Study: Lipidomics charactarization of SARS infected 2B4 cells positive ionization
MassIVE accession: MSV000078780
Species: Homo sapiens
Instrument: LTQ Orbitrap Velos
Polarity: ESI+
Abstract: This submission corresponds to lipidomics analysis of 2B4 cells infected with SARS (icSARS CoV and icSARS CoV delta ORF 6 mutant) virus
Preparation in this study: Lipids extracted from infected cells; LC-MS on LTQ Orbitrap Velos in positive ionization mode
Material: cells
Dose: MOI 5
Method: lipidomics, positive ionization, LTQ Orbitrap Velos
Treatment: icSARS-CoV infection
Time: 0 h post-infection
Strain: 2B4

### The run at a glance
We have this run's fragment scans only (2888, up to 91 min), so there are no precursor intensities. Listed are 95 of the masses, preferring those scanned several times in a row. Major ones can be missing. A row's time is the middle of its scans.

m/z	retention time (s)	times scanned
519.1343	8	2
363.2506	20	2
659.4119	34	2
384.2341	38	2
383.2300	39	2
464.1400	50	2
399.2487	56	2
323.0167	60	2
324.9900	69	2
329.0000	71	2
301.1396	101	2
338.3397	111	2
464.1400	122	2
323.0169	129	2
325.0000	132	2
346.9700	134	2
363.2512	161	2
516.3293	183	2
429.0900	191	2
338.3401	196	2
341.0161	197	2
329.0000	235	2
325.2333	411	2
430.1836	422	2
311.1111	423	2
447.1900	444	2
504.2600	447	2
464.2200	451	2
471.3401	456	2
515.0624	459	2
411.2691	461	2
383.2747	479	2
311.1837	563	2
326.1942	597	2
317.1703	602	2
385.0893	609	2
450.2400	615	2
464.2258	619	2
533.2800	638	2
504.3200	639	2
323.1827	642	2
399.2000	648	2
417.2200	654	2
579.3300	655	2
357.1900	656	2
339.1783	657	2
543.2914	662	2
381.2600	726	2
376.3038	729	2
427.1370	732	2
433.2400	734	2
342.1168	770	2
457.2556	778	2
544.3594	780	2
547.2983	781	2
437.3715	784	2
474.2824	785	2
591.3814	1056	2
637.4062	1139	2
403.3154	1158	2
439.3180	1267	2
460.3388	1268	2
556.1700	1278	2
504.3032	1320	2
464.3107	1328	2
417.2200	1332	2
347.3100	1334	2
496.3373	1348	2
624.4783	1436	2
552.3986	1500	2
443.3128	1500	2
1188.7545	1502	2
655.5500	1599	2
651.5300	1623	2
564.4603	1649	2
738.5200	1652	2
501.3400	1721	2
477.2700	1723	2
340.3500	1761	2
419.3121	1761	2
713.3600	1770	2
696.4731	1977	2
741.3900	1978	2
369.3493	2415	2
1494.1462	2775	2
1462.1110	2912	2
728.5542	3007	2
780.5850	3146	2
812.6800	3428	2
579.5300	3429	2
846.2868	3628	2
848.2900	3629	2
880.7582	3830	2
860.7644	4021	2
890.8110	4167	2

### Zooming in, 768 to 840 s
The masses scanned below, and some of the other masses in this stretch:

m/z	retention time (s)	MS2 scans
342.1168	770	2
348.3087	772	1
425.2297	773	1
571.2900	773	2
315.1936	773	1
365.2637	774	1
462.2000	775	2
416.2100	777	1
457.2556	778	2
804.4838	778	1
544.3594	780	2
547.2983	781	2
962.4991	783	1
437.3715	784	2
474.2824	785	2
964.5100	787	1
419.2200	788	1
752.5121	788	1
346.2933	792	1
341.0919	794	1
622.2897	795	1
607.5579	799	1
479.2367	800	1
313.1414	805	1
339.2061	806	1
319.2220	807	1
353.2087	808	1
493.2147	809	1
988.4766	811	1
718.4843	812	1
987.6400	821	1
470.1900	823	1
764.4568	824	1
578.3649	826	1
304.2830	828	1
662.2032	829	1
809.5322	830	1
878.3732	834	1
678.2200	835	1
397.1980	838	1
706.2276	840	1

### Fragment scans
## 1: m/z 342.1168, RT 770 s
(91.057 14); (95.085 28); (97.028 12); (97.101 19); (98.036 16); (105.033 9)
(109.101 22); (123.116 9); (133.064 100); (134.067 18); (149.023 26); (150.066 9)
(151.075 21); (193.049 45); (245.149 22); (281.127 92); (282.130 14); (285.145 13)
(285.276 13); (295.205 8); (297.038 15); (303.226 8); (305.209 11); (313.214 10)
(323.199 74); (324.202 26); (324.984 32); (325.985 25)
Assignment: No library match. No confident formula. Low-mass fragments fit 151.075 C9H11O2+, 123.116 C9H15+, 109.101 C8H13+, 97.101 C7H13+, 97.028 C5H5O2+, 95.085 C7H11+.

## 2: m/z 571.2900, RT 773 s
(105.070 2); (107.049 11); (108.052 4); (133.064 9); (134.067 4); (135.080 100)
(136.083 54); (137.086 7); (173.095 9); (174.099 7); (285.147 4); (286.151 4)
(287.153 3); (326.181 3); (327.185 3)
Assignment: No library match. No confident formula. Low-mass fragments fit 135.080 C9H11O+, 107.049 C7H7O+.

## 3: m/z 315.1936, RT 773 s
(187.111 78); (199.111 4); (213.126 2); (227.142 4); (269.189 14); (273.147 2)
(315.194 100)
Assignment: Neutral formula C20H26O3 ([M+H]+); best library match 1,4a-dimethyl-9-oxo-7-propan-2-yl-3,4,10,10a-tetrahydro-2H-phenanthrene-1-carboxylic acid, SMILES C1(=O)CC2C(C)(C(=O)O)CCCC2(C)c2ccc(C(C)C)cc21.
Peaks: 187.111: C13H15O+; 199.111: C14H15O+; 213.126: C15H17O+; 227.142: C16H19O+; 269.189: C19H25O+; 273.147: C17H21O3+; 315.194: C20H27O3+ precursor

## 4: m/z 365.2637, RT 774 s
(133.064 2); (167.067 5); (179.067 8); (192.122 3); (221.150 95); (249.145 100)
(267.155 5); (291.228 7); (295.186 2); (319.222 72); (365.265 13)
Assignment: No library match. Ranked ion formulas (unconfirmed): C20H36F3O2+, score 0.31; C20H38NaO4+, score 0.20. Mass differences fit C2H6O to 319.222.

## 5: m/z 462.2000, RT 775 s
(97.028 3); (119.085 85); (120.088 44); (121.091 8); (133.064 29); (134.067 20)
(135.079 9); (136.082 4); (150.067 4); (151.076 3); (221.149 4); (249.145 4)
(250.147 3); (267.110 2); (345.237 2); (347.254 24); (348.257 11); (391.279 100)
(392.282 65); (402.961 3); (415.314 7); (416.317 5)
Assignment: Tentative composition C26H28N3O5+. This scan alone may not settle the call.

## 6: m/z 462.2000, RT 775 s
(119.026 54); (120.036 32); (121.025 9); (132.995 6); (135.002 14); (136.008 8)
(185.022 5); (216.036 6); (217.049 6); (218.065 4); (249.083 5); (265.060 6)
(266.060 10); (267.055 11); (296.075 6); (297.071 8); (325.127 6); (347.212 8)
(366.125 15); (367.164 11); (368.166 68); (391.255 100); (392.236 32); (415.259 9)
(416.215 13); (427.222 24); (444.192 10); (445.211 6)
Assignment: Tentative composition C26H28N3O5+. This scan alone may not settle the call. Much of the strong signal is not assigned to this ion.

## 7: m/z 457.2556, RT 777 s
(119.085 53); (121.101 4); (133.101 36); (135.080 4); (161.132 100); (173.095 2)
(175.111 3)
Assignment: Tentative composition C27H37O6+. This scan alone may not settle the call. (p = 0.69).
Peaks: 119.085: C9H11+; 133.101: C10H13+; 135.080: C9H11O+; 161.132: C12H17+

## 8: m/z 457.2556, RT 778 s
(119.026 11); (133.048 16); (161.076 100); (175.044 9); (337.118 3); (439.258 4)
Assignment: Tentative composition C27H37O6+. This scan alone may not settle the call. Much of the strong signal is not assigned to this ion.

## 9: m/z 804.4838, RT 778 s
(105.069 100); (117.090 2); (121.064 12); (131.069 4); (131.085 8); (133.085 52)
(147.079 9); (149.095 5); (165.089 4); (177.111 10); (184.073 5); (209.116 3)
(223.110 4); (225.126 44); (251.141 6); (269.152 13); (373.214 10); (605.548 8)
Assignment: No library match. No confident formula. Low-mass fragments fit 133.085 C6H13O3+, 131.085 C10H11+, 121.064 C8H9O+, 105.069 C8H9+. Commonly read as 133.085 (polyethylene glycol unit), though other structures fit.

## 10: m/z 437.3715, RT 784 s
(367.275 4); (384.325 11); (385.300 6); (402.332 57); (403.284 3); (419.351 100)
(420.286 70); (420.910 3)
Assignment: Tentative composition C26H49N2O3+. This scan alone may not settle the call. Much of the strong signal is not assigned to this ion.

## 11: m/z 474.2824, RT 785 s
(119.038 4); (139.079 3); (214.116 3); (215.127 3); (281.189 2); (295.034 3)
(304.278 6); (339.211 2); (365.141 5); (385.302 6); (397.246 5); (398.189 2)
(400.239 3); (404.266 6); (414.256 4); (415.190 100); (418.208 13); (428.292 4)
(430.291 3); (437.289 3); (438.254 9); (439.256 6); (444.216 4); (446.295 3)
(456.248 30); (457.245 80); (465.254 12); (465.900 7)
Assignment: Tentative composition C27H40NO6+. This scan alone may not settle the call.

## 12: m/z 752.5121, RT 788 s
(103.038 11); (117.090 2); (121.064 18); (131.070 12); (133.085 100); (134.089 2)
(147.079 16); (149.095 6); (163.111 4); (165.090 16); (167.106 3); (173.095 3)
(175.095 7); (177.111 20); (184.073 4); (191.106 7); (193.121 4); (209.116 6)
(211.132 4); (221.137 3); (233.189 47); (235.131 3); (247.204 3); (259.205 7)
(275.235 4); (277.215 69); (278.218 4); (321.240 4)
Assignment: [M+NH4]+ of C38H70O13; a weak lead is CC(C)(C)CC(C)(C)c1ccc(OCCOCCOCCOCCOCCOCCOCCOCCOCCOCCOCCOCCO)cc1 or something close to it. (p = 0.51).
Possible structures for C38H70O13 [M+NH4]+ (probability): CC(C)(C)CC(C)(C)c1ccc(OCCOCCOCCOCCOCCOCCOCCOCCOCCOCCOCCOCCO)cc1 (42%); CCCCCCCCc1ccc(OCCOCCOCCOCCOCCOCCOCCOCCOCCOCCOCCOCCO)cc1 (17%); other (41%)
Peaks: 103.038: C4H7O3+; 121.064: C8H9O+; 131.070: C6H11O3+; 133.085: C6H13O3+; 147.079: C10H11O+; 149.095: C10H13O+; 165.090: C10H13O2+; 175.095: C8H15O4+; 177.111: C8H17O4+; 191.106: C12H15O2+; 209.116: C12H17O3+; 233.189: C16H25O+; 259.205: C18H27O+; 275.235: C19H31O+; 277.215: C18H29O2+; 321.240: C20H33O3+

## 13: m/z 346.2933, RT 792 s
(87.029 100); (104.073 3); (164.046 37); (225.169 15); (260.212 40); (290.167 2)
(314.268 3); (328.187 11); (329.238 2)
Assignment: Ion formula C19H40NO4+; adduct and structure open. This scan alone may not settle the call. Much of the strong signal is not assigned to this ion.

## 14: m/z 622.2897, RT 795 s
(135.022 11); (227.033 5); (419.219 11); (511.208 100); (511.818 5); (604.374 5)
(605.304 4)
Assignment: Ion formula C36H45ClNO6+; adduct and structure open. This scan alone may not settle the call. (p = 0.91).
Peaks: 227.033: C13H7O4+; 511.208: C29H34ClNO5+•

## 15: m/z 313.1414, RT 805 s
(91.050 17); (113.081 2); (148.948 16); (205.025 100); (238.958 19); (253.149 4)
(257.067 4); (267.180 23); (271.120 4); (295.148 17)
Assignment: Ion formula C19H21O4+; adduct and structure open. This scan alone may not settle the call. Much of the strong signal is not assigned to this ion.

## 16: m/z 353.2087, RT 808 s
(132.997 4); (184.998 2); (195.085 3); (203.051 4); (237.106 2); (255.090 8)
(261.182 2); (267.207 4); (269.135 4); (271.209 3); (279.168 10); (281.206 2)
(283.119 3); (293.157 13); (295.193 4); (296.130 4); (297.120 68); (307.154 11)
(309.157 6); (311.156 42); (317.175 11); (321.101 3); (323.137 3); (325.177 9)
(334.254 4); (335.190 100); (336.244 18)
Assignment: Tentative composition C23H29O3+. This scan alone may not settle the call. Much of the strong signal is not assigned to this ion.

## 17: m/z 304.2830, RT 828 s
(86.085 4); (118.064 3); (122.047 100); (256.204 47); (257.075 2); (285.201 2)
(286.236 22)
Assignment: Ion formula C17H38NO3+; adduct and structure open. This scan alone may not settle the call. Much of the strong signal is not assigned to this ion.

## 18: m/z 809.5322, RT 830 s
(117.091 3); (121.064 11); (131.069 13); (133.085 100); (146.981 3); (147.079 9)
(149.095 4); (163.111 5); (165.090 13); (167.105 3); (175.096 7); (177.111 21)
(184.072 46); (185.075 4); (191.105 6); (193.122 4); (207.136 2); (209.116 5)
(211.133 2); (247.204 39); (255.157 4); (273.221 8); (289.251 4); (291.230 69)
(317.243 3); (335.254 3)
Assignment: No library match. No confident formula. Low-mass fragments fit 133.085 C6H13O3+, 131.069 C6H11O3+, 121.064 C8H9O+. Commonly read as 133.085 (polyethylene glycol unit), though other structures fit.

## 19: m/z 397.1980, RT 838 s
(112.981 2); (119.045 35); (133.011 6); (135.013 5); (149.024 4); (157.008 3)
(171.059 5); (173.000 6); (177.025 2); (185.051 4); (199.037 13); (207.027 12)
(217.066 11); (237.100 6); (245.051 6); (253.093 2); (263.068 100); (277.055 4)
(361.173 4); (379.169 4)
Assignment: Ion formula C24H29O5+; adduct and structure open. This scan alone may not settle the call. Much of the strong signal is not assigned to this ion.

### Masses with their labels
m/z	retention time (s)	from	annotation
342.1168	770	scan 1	not assigned
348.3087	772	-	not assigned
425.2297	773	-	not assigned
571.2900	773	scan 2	not assigned
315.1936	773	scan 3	putatively 1,4a-dimethyl-9-oxo-7-propan-2-yl-3,4,10,10a-tetrahydro-2H-phenanthrene-1-carboxylic acid, C20H26O3 [M+H]+
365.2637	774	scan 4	not assigned
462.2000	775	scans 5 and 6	tentatively C26H28N3O5+
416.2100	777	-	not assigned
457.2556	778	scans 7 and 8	tentatively C27H37O6+
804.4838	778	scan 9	not assigned
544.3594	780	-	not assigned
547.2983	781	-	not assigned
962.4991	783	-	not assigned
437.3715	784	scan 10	tentatively C26H49N2O3+ (the spectrum may be mixed)
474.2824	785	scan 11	tentatively C27H40NO6+
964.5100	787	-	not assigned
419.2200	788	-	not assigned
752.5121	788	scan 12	tentatively CC(C)(C)CC(C)(C)c1ccc(OCCOCCOCCOCCOCCOCCOCCOCCOCCOCCOCCOCCO)cc1 or an isomer, C38H70O13 [M+NH4]+, usually a lab contaminant
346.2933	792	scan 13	probably C19H40NO4+ (the spectrum may be mixed)
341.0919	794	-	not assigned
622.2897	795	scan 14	probably C36H45ClNO6+
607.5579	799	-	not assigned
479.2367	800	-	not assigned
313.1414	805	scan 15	probably C19H21O4+ (the spectrum may be mixed)
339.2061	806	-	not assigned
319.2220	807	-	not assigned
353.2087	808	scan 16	tentatively C23H29O3+ (the spectrum may be mixed)
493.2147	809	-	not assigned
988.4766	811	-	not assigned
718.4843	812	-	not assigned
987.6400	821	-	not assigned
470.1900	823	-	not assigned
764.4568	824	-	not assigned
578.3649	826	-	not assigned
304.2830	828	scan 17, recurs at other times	probably C17H38NO3+ (the spectrum may be mixed) (perhaps background, or a peak's tail)
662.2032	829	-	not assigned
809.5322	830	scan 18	not assigned
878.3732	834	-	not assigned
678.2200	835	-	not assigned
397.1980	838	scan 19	probably C24H29O5+ (the spectrum may be mixed)
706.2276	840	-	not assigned